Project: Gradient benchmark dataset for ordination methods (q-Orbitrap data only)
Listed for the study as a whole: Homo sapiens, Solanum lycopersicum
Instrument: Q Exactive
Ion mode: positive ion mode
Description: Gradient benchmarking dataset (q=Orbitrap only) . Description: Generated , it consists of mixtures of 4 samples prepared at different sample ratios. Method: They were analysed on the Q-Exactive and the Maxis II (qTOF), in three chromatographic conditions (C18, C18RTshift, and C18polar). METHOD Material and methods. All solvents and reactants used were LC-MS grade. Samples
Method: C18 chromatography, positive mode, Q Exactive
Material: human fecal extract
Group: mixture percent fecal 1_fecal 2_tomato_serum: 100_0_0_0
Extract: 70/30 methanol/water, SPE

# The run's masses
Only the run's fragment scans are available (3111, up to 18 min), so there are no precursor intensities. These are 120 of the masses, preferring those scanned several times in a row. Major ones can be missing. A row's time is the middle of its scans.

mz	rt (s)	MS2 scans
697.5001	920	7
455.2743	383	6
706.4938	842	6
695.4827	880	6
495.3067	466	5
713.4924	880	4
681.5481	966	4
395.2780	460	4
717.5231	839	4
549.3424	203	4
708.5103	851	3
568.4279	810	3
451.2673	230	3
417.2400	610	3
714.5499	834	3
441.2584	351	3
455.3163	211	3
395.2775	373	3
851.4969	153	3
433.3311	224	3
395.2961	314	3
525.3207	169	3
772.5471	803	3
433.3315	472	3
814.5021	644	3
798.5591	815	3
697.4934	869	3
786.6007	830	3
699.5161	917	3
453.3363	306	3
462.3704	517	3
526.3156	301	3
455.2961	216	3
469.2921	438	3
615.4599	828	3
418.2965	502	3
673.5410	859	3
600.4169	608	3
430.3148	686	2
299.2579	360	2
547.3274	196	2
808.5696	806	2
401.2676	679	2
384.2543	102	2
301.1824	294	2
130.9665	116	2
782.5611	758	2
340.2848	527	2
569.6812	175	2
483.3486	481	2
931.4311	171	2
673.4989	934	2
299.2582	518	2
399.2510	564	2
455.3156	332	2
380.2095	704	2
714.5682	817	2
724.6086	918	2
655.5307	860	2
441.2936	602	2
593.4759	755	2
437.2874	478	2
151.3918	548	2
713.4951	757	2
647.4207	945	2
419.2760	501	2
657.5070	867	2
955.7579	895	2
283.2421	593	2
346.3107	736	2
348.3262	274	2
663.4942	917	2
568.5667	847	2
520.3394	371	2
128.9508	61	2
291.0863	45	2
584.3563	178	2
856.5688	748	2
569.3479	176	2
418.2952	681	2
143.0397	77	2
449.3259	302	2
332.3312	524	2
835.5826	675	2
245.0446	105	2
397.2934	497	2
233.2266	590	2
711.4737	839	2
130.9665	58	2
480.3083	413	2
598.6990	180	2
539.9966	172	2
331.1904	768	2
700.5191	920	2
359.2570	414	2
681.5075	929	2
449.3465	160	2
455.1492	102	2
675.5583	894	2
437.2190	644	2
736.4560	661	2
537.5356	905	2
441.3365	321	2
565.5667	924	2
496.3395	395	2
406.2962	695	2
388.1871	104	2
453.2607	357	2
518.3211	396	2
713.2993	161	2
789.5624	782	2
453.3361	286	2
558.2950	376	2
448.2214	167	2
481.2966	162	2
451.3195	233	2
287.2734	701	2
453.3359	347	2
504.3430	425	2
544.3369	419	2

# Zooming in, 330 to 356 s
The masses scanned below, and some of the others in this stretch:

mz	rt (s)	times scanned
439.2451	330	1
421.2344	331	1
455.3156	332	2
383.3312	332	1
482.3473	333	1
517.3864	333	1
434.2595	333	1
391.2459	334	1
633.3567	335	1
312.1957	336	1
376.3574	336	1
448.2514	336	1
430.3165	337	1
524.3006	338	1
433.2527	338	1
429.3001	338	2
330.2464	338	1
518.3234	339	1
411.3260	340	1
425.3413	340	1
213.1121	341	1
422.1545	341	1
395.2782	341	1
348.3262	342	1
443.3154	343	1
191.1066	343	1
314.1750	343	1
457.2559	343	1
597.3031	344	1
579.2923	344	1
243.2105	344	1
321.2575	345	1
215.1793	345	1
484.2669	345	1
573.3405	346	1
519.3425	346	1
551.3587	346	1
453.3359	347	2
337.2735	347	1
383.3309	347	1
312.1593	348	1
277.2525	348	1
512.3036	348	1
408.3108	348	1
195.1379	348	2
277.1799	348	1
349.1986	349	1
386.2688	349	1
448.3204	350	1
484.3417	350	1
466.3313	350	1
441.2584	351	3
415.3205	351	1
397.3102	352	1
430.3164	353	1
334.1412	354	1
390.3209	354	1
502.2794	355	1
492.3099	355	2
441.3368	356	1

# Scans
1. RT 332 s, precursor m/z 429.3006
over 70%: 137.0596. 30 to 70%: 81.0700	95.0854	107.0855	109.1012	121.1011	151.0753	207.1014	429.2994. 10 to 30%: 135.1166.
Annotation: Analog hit: Obeticholic acid | CCC1C(O)C2C3CCC(C(C)CCC(=O)O)C3(C)CCC2C2(C)CCC(O)CC12 | [M+H-2H2O]+ | delta +43.9898 | +CO2. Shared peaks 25, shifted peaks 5. Ion formula C27H41O4+. The scaffold is a hypothesis.
Assigned peaks: 81.0700 = C6H9+ | 95.0854 = C7H11+ | 107.0855 = C8H11+ | 109.1012 = C8H13+ | 137.0596 = C8H9O2+ | 151.0753 = C9H11O2+ | 207.1014 = C12H15O3+ | 429.2994 = precursor

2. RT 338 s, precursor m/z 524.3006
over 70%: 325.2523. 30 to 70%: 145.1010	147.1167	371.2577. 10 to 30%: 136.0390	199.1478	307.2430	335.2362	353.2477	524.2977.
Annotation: Level 4: C31H42NO6+.
Assigned peaks: 136.0390 = C7H6NO2+ | 145.1010 = C11H13+ | 147.1167 = C11H15+ | 199.1478 = C15H19+ | 307.2430 = C23H31+ | 325.2523 = C23H33O+ (loss of C8H9NO5) | 335.2362 = C24H31O+ (loss of C7H11NO5) | 353.2477 = C24H33O2+ (loss of C7H9NO4) | 371.2577 = C24H35O3+ (loss of C7H7NO3) | 524.2977 = precursor

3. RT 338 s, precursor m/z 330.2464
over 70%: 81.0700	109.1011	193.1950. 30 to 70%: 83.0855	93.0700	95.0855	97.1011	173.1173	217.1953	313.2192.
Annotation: Ion C18H36NO2S+; neutral C18H35NO2S, RDBE 2; structure open.
Assigned peaks: 81.0700 = C6H9+ | 83.0855 = C6H11+ | 93.0700 = C7H9+ | 95.0855 = C7H11+ | 97.1011 = C7H13+ | 109.1011 = C8H13+ | 193.1950 = C14H25+ (loss of C4H11NO2S) | 217.1953 = C16H25+ | 313.2192 = C18H33O2S+ (loss of NH3)

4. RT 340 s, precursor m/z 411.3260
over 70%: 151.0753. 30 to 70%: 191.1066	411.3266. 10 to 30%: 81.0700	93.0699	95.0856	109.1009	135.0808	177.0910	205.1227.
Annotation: Tentatively beta-Tocotrienol, CC(C)=CCCC(C)=CCCC(C)=CCCC1(C)CCc2c(C)c(O)cc(C)c2O1 or a related isomer (C28H42O2, [M+H]+). Likely class: Prenol lipids.
Assigned peaks: 81.0700 = C6H9+ | 93.0699 = C7H9+ | 95.0856 = C7H11+ | 109.1009 = C8H13+ | 135.0808 = C9H11O+ | 151.0753 = C9H11O2+ | 177.0910 = C11H13O2+ | 191.1066 = C12H15O2+ | 205.1227 = C13H17O2+ | 411.3266 = precursor
Chance of each structure for C28H42O2 [M+H]+: beta-Tocotrienol, CC(C)=CCCC(C)=CCCC(C)=CCCC1(C)CCc2c(C)c(O)cc(C)c2O1: 0.24 | gamma-Tocotrienol, CC(C)=CCCC(C)=CCCC(C)=CCCC1(C)CCc2cc(O)c(C)c(C)c2O1: 0.22 | CC(C)=CCCC(C)=CCCC(C)=CCCC1(C)CCc2c(cc(C)c(O)c2C)O1: 0.10 | CC(C)=CCCC(C)=CCCC(C)=CCCC1(C)CCc2cc(C)c(C)c(O)c2O1: 0.07 | CC(C)=CCCC(C)=CCCC(C)=CCCC1(C)COc2c(cc(O)c(C)c2C)C1: 0.06 | none of these: 0.31

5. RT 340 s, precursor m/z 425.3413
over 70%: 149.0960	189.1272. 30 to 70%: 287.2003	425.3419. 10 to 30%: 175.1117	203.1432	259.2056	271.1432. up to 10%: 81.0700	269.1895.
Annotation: Tentatively alpha-Tocotrienol, CC(C)=CCCC(C)=CCCC(C)=CCCC1(C)CCc2c(C)c(O)c(C)c(C)c2O1 or a related isomer (C29H44O2, [M+H]+). Likely class: Prenol lipids.
Assigned peaks: 81.0700 = C6H9+ | 149.0960 = C10H13O+ | 175.1117 = C12H15O+ | 189.1272 = C13H17O+ | 203.1432 = C14H19O+ | 259.2056 = C18H27O+ (loss of C11H18O) | 269.1895 = C19H25O+ (loss of C10H20O) | 287.2003 = C19H27O2+ (loss of C10H18) | 425.3419 = precursor
Chance of each structure for C29H44O2 [M+H]+: alpha-Tocotrienol, CC(C)=CCCC(C)=CCCC(C)=CCCC1(C)CCc2c(C)c(O)c(C)c(C)c2O1: 0.24 | CC(=CCCC(C)=CCCC(C)=CCCC1(C)CCc2c(C)cc(C)c(C)c2O1)CO (in silico): 0.10 | none of these: 0.66

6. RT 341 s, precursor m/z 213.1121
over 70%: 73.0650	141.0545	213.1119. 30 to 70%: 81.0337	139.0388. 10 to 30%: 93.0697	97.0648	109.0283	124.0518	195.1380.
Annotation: C11H17O4+; most likely C11H16O4 as [M+H]+. No structure assigned.
Assigned peaks: 73.0650 = C4H9O+ (loss of C7H8O3) | 81.0337 = C5H5O+ (loss of C6H12O3) | 93.0697 = C7H9+ (loss of C4H8O4) | 97.0648 = C6H9O+ (loss of C5H8O3) | 109.0283 = C6H5O2+ (loss of C5H12O2) | 124.0518 = C7H8O2+• | 139.0388 = C7H7O3+ (loss of C4H10O) | 141.0545 = C7H9O3+ (loss of C4H8O) | 213.1119 = precursor

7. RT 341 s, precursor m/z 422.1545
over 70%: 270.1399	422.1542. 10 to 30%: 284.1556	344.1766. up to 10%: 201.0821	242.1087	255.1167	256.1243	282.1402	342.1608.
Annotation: Tentatively CC(C)c1nc(N(C)S(C)(=O)=O)nc(-c2ccc(F)cc2)c1C=CC1OCCO1 or a related isomer (C20H24FN3O4S, [M+H]+).
Assigned peaks: 242.1087 = C14H13FN3+ (loss of C6H12O4S) | 256.1243 = C15H15FN3+ (loss of C5H10O4S) | 270.1399 = C16H17FN3+ (loss of C4H8O4S) | 284.1556 = C17H19FN3+ (loss of C3H6O4S) | 342.1608 = C19H21FN3O2+ (loss of CH4O2S) | 344.1766 = C19H23FN3O2+ (loss of CH2O2S) | 422.1542 = precursor

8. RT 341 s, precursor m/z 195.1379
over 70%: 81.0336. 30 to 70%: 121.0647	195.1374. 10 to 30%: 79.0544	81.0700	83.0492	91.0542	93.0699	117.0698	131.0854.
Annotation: Composition C12H19O2+; not identified further.
Assigned peaks: 79.0544 = C6H7+ (loss of C6H12O2) | 81.0336 = C5H5O+ (loss of C7H14O) | 81.0700 = C6H9+ (loss of C6H10O2) | 83.0492 = C5H7O+ (loss of C7H12O) | 91.0542 = C7H7+ (loss of C5H12O2) | 93.0699 = C7H9+ (loss of C5H10O2) | 117.0698 = C9H9+ | 121.0647 = C8H9O+ (loss of C4H10O) | 131.0854 = C10H11+ | 195.1374 = precursor

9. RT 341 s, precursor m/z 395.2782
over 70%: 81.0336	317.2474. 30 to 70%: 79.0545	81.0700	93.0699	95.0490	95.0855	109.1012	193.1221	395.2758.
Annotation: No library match. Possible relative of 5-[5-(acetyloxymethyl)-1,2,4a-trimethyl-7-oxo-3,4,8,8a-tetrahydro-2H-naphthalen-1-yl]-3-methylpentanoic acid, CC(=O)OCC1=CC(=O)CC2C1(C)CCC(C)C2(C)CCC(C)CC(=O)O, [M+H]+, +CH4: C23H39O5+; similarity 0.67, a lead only. Tentative formulas, best first: C23H39O5+, score 0.37. Fragments with one fitting formula: 109.1012 C8H13+, 95.0855 C7H11+, 95.0490 C6H7O+, 93.0699 C7H9+, 81.0700 C6H9+, 81.0336 C5H5O+, 79.0545 C6H7+.

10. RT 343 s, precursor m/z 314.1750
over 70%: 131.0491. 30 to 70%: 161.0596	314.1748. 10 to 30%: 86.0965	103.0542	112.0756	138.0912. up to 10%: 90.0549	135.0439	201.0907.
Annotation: Composition C19H24NO3+; not identified further. Likely class: Benzodioxoles.
Assigned peaks: 86.0965 = C5H12N+ | 90.0549 = C3H8NO2+ | 103.0542 = C8H7+ | 112.0756 = C6H10NO+ | 131.0491 = C9H7O+ (loss of C10H17NO2) | 135.0439 = C8H7O2+ (loss of C11H17NO) | 138.0912 = C8H12NO+ (loss of C11H12O2) | 161.0596 = C10H9O2+ (loss of C9H15NO) | 201.0907 = C13H13O2+ (loss of C6H11NO) | 314.1748 = precursor

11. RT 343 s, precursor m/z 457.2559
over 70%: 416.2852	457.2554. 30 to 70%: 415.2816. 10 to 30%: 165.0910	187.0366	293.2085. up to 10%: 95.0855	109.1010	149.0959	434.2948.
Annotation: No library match. Formula: undetermined. Fragments with one fitting formula: 165.0910 C10H13O2+, 149.0959 C10H13O+, 109.1010 C8H13+, 95.0855 C7H11+.

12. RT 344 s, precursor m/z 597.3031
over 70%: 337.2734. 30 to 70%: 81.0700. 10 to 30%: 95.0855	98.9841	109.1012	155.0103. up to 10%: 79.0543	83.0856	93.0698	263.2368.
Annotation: Likely the lipid LPI 18:2 (C27H49O12P, [M+H]+).
Assigned peaks: 79.0543 = C6H7+ | 81.0700 = C6H9+ | 83.0856 = C6H11+ | 93.0698 = C7H9+ | 95.0855 = C7H11+ | 98.9841 = H4O4P+ | 109.1012 = C8H13+ | 155.0103 = C3H8O5P+ | 263.2368 = C18H31O+ | 337.2734 = C21H37O3+

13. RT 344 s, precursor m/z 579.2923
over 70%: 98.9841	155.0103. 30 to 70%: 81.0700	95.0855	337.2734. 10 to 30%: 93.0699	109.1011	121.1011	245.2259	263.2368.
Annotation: Comes out with scan 12, and the two masses fit one molecule, C27H49O12P, as [M+H]+ there and [M+H-H2O]+ here. So this ion is probably C27H48O11P+.
Assigned peaks: 81.0700 = C6H9+ | 93.0699 = C7H9+ | 95.0855 = C7H11+ | 98.9841 = H4O4P+ | 109.1011 = C8H13+ | 155.0103 = C3H8O5P+ | 245.2259 = C18H29+ | 263.2368 = C18H31O+ | 337.2734 = C21H37O3+

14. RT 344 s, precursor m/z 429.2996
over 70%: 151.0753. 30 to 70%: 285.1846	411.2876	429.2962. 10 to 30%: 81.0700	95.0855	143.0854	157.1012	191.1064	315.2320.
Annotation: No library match. Formula: undetermined. Losses from the precursor: H2O to 411.2876. Fragments with one fitting formula: 157.1012 C12H13+, 143.0854 C11H11+, 95.0855 C7H11+, 81.0700 C6H9+.

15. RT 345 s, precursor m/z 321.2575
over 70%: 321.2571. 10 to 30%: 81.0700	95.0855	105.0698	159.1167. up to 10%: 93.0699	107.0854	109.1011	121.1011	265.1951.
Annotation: Best ion formula, uncertain: C24H33+.
Assigned peaks: 81.0700 = C6H9+ | 93.0699 = C7H9+ | 95.0855 = C7H11+ | 105.0698 = C8H9+ | 107.0854 = C8H11+ | 109.1011 = C8H13+ | 159.1167 = C12H15+ (loss of C12H18) | 265.1951 = C20H25+ (loss of C4H8) | 321.2571 = precursor

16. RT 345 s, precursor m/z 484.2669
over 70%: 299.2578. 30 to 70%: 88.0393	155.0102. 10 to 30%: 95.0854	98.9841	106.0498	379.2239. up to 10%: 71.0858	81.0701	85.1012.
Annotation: Lipid LPS 15:0 (C21H42NO9P, [M+H]+); chains and positions are not fixed.
Assigned peaks: 71.0858 = C5H11+ | 81.0701 = C6H9+ | 85.1012 = C6H13+ | 88.0393 = C3H6NO2+ | 95.0854 = C7H11+ | 98.9841 = H4O4P+ | 106.0498 = C3H8NO3+ | 155.0102 = C3H8O5P+ | 299.2578 = C18H35O3+ (loss of C3H8NO6P) | 379.2239 = C18H36O6P+ (loss of C3H7NO3)

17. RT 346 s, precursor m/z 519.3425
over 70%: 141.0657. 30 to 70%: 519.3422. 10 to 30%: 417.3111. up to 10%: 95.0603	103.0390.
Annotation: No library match. Tentative formulas, best first: C29H47N2O6+, score 0.75. Assuming C29H47N2O6+: fragments: 417.3111 C25H41N2O3+, 141.0657 C6H9N2O2+, 103.0390 C4H7O3+, 95.0603 C5H7N2+.

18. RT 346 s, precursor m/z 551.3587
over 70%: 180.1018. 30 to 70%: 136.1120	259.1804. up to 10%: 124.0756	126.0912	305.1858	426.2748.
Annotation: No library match. Tentative formulas, best first: C32H47N4O4+, score 0.17. Fragments with one fitting formula: 136.1120 C9H14N+, 124.0756 C7H10NO+.

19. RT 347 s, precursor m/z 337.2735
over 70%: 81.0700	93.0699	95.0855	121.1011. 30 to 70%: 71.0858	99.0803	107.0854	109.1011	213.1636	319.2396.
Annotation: C21H37O3+; most likely C21H36O3 as [M+H]+. No structure assigned.
Assigned peaks: 71.0858 = C5H11+ | 81.0700 = C6H9+ | 93.0699 = C7H9+ | 95.0855 = C7H11+ | 99.0803 = C6H11O+ | 107.0854 = C8H11+ | 109.1011 = C8H13+
Chance of each structure for C21H36O3 [M+H]+: Pregnanetriol, CC(O)C1(O)CCC2C3CCC4CC(O)CCC4(C)C3CCC21C: 0.20 | 18-oxononadeca-6,8-dien-5-yl acetate, CCCCC(C=CC=CCCCCCCCCC(C)=O)OC(C)=O: 0.06 | 18-oxononadeca-9,11-dien-7-yl acetate, CCCCCCC(CC=CC=CCCCCCC(C)=O)OC(C)=O: 0.06 | none of these: 0.68

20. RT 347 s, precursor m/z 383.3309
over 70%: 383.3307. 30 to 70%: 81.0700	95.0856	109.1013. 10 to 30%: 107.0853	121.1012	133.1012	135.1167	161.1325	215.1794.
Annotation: 24-oxocholesterol (LMST01010133), C27H44O2, [M+H-H2O]+, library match (level 2). SMILES CC(C)C(=O)CCC(C)C1CCC2C3CC=C4CC(O)CCC4(C)C3CCC12C. Compound class: Steroids and steroid derivatives.
Assigned peaks: 81.0700 = C6H9+ | 95.0856 = C7H11+ | 107.0853 = C8H11+ | 109.1013 = C8H13+ | 161.1325 = C12H17+ | 215.1794 = C16H23+ (loss of C11H20O) | 383.3307 = precursor

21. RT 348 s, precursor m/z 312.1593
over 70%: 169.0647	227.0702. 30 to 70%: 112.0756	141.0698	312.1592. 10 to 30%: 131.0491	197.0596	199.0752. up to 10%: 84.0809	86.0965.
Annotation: Tentatively Piperettine, O=C(C=CC=CC=Cc1ccc2c(c1)OCO2)N1CCCCC1 or a related isomer (C19H21NO3, [M+H]+). Likely class: Benzodioxoles.
Assigned peaks: 84.0809 = C5H10N+ | 86.0965 = C5H12N+ | 112.0756 = C6H10NO+ | 131.0491 = C9H7O+ (loss of C10H15NO2) | 141.0698 = C11H9+ (loss of C8H13NO3) | 169.0647 = C12H9O+ (loss of C7H13NO2) | 197.0596 = C13H9O2+ (loss of C6H13NO) | 199.0752 = C13H11O2+ (loss of C6H11NO) | 227.0702 = C14H11O3+ (loss of C5H11N) | 312.1592 = precursor
Chance of each structure for C19H21NO3 [M+H]+: Piperettine, O=C(C=CC=CC=Cc1ccc2c(c1)OCO2)N1CCCCC1: 0.41 | none of these: 0.59

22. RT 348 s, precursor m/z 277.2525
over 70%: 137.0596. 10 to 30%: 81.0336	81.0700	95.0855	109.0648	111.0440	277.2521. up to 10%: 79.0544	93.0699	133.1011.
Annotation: Composition C19H33O+; not identified further.

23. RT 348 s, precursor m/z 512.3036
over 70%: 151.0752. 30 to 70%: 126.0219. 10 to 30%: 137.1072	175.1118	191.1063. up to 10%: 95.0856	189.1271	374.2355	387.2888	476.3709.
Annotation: C27H46NO6S+; most likely C27H45NO6S as [M+H]+. No structure assigned.
Assigned peaks: 95.0856 = C7H11+ | 126.0219 = C2H8NO3S+ | 151.0752 = C9H11O2+ | 175.1118 = C12H15O+ | 189.1271 = C13H17O+ | 191.1063 = C12H15O2+ | 374.2355 = C19H36NO4S+ (loss of C8H10O2) | 387.2888 = C25H39O3+ (loss of C2H7NO3S)
Chance of each structure for C27H45NO6S [M+H]+: Cc1c(O)cc2c(c1C)OC(C)(CCCC(C)CCCC(C)CCC(=O)NCCS(=O)(=O)O)CC2 (in silico): 0.17 | none of these: 0.83

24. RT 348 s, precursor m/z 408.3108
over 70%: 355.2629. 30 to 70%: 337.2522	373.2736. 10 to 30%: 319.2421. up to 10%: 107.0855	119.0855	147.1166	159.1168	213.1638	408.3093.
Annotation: Composition C24H42NO4+; not identified further. Likely class: Steroids and steroid derivatives.
Assigned peaks: 107.0855 = C8H11+ | 119.0855 = C9H11+ | 147.1166 = C11H15+ | 159.1168 = C12H15+ | 213.1638 = C16H21+ | 319.2421 = C24H31+ | 337.2522 = C24H33O+ | 355.2629 = C24H35O2+ (loss of 2 H2O + NH3) | 373.2736 = C24H37O3+ (loss of H2O + NH3) | 408.3093 = precursor

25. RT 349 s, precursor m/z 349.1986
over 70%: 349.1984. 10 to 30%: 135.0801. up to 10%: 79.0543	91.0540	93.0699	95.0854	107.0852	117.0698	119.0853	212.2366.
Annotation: Best ion formula, uncertain: C18H30NaO5+. This spectrum alone may not be enough to confirm it.
Assigned peaks: 79.0543 = C6H7+ | 91.0540 = C7H7+ | 93.0699 = C7H9+ | 95.0854 = C7H11+ | 107.0852 = C8H11+ | 117.0698 = C9H9+ | 119.0853 = C9H11+ | 135.0801 = C9H11O+ | 349.1984 = precursor

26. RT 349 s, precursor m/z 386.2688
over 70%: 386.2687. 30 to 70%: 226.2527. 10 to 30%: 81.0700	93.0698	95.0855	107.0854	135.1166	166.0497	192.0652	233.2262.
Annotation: Composition C24H36NO3+; not identified further.
Assigned peaks: 81.0700 = C6H9+ | 93.0698 = C7H9+ | 95.0855 = C7H11+ | 107.0854 = C8H11+ | 166.0497 = C8H8NO3+ | 192.0652 = C10H10NO3+ (loss of C14H26) | 233.2262 = C17H29+ (loss of C7H7NO3) | 386.2687 = precursor

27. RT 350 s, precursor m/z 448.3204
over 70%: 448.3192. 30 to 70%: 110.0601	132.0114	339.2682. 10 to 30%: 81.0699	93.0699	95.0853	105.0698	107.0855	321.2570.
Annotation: C30H42NO2+; most likely C30H45NO4 as [M+H-2H2O]+. No structure assigned. Likely class: Steroids and steroid derivatives.
Assigned peaks: 81.0699 = C6H9+ | 93.0699 = C7H9+ | 95.0853 = C7H11+ | 105.0698 = C8H9+ | 107.0855 = C8H11+ | 110.0601 = C6H8NO+ | 321.2570 = C24H33+ (loss of C6H9NO2) | 339.2682 = C24H35O+ (loss of C6H7NO) | 448.3192 = precursor

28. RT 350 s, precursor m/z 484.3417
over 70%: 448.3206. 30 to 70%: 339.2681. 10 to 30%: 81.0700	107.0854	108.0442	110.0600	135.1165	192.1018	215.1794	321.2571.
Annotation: Appears at about the same time as scan 27, and together they fit one molecule, C30H45NO4, as [M+H-2H2O]+ there and [M+H]+ here. The ion is then C30H46NO4+.
Assigned peaks: 81.0700 = C6H9+ | 107.0854 = C8H11+ | 110.0600 = C6H8NO+ | 192.1018 = C11H14NO2+ | 215.1794 = C16H23+ | 321.2571 = C24H33+ (loss of C6H13NO4) | 339.2681 = C24H35O+ (loss of C6H11NO3) | 448.3206 = C30H42NO2+ (loss of 2 H2O)

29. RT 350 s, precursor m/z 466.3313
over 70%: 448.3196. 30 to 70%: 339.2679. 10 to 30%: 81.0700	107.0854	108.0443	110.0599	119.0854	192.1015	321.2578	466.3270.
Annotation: Elutes with scan 27, and the two masses fit one molecule, C30H45NO4, as [M+H-2H2O]+ there and [M+H-H2O]+ here. So this ion is probably C30H44NO3+.
Assigned peaks: 81.0700 = C6H9+ | 107.0854 = C8H11+ | 110.0599 = C6H8NO+ | 119.0854 = C9H11+ | 321.2578 = C24H33+ (loss of C6H11NO3) | 448.3196 = C30H42NO2+ (loss of H2O) | 466.3270 = precursor

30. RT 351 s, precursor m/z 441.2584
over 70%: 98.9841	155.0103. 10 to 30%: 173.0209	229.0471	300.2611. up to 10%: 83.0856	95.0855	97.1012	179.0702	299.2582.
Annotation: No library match. Formula: undetermined. Fragments with one fitting formula: 97.1012 C7H13+, 95.0855 C7H11+, 83.0856 C6H11+.

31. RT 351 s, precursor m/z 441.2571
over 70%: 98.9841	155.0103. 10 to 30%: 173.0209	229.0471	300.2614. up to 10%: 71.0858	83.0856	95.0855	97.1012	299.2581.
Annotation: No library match. Formula: undetermined. Fragments with one fitting formula: 97.1012 C7H13+, 83.0856 C6H11+.

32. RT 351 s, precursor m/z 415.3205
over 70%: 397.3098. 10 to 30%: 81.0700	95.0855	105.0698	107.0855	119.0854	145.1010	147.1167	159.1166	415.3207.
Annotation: Neutral formula C27H46O5 ([M+H-2H2O]+); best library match trihydroxycholestanoic acid, SMILES C1(O)CC2C(C(O)CC3CC(O)CCC32C)C2CCC(C(C)CCCC(C)C(=O)O)C12C. No standard was run, so an isomer is possible. Belongs to Lipids and lipid-like molecules > Steroids and steroid derivatives.
Assigned peaks: 95.0855 = C7H11+ | 105.0698 = C8H9+ | 107.0855 = C8H11+ | 119.0854 = C9H11+ | 145.1010 = C11H13+ | 147.1167 = C11H15+ | 159.1166 = C12H15+ | 397.3098 = C27H41O2+ (loss of H2O) | 415.3207 = precursor

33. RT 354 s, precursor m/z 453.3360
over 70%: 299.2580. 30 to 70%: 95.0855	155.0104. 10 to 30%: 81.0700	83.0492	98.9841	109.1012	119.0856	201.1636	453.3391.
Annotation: Composition C30H45O3+; not identified further.
Assigned peaks: 81.0700 = C6H9+ | 83.0492 = C5H7O+ | 95.0855 = C7H11+ | 109.1012 = C8H13+ | 119.0856 = C9H11+ | 201.1636 = C15H21+ | 299.2580 = C18H35O3+ (loss of C12H10) | 453.3391 = precursor
Chance of each structure for C30H46O4 [M+H-H2O]+: enoxolone, CC1(C(=O)O)CCC2(C)CCC3(C)C(=CC(=O)C4C5(C)CCC(O)C(C)(C)C5CCC43C)C2C1: 0.11 | none of these: 0.89

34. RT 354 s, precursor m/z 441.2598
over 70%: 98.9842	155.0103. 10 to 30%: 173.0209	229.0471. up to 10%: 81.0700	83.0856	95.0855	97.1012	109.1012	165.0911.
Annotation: Likely the lipid LPG O-14:1 (C20H41O8P, [M+H]+).
Assigned peaks: 81.0700 = C6H9+ | 83.0856 = C6H11+ | 95.0855 = C7H11+ | 97.1012 = C7H13+ | 98.9842 = H4O4P+ | 109.1012 = C8H13+ | 155.0103 = C3H8O5P+ | 165.0911 = C10H13O2+ | 173.0209 = C3H10O6P+ | 229.0471 = C6H14O7P+

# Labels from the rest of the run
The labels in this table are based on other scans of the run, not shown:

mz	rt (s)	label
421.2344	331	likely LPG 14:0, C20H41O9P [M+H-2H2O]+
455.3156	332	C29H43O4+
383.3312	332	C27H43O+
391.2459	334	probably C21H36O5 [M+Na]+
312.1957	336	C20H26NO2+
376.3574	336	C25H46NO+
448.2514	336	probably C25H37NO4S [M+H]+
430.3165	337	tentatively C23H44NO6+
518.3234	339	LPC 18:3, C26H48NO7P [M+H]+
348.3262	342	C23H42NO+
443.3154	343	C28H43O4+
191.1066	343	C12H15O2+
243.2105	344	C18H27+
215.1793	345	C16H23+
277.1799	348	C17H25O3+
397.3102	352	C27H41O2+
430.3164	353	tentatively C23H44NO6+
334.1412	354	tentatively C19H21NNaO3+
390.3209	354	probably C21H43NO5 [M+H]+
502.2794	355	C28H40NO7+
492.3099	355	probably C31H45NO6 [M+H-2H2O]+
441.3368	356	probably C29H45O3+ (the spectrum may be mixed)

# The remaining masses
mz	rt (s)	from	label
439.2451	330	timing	probably [M+H-H2O]+ of the molecule that gives 421.2344 (likely LPG 14:0)
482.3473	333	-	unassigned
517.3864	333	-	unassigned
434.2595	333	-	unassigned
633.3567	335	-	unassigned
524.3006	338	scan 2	C31H42NO6+
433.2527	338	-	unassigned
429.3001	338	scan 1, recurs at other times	C27H41O4+ (perhaps background, or a peak's tail)
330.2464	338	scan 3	C18H36NO2S+
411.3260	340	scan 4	tentatively beta-Tocotrienol or an isomer, C28H42O2 [M+H]+
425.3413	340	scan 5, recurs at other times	tentatively alpha-Tocotrienol or an isomer, C29H44O2 [M+H]+ (perhaps background, or a peak's tail)
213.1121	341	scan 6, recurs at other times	probably C11H16O4 [M+H]+ (perhaps background, or a peak's tail)
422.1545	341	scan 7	tentatively CC(C)c1nc(N(C)S(C)(=O)=O)nc(-c2ccc(F)cc2)c1C=CC1OCCO1 or an isomer, C20H24FN3O4S [M+H]+
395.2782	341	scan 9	unassigned
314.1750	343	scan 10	C19H24NO3+
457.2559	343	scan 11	unassigned
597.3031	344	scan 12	likely LPI 18:2, C27H49O12P [M+H]+
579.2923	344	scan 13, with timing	probably [M+H-H2O]+ of the molecule that gives 597.3031 (likely LPI 18:2)
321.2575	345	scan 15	tentatively C24H33+
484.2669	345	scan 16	LPS 15:0, C21H42NO9P [M+H]+
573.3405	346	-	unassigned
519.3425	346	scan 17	unassigned
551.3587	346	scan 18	unassigned
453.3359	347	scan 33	C30H45O3+
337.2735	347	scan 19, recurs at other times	probably C21H36O3 [M+H]+ (perhaps background, or a peak's tail)
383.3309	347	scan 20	putatively 24-oxocholesterol (LMST01010133), C27H44O2 [M+H-H2O]+
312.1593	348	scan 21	tentatively Piperettine or an isomer, C19H21NO3 [M+H]+
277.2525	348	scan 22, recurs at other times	probably C19H33O+ (perhaps background, or a peak's tail)
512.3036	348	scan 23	probably C27H45NO6S [M+H]+
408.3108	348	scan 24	C24H42NO4+
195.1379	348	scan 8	C12H19O2+
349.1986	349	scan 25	tentatively C18H30NaO5+
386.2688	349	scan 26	C24H36NO3+
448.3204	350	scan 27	probably C30H45NO4 [M+H-2H2O]+
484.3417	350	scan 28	C30H46NO4+
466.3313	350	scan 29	C30H44NO3+
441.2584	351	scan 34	likely LPG O-14:1, C20H41O8P [M+H]+
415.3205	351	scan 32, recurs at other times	putatively trihydroxycholestanoic acid, C27H46O5 [M+H-2H2O]+ (perhaps background, or a peak's tail)

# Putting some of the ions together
- At 331 s, 2 masses probably come from one molecule, likely LPG 14:0 (C20H41O9P): 421.2344 [M+H-2H2O]+ and 439.2451 [M+H-H2O]+.
- At 344 s, 2 masses probably come from one molecule, likely LPI 18:2 (C27H49O12P): 597.3031 [M+H]+ and 579.2923 [M+H-H2O]+.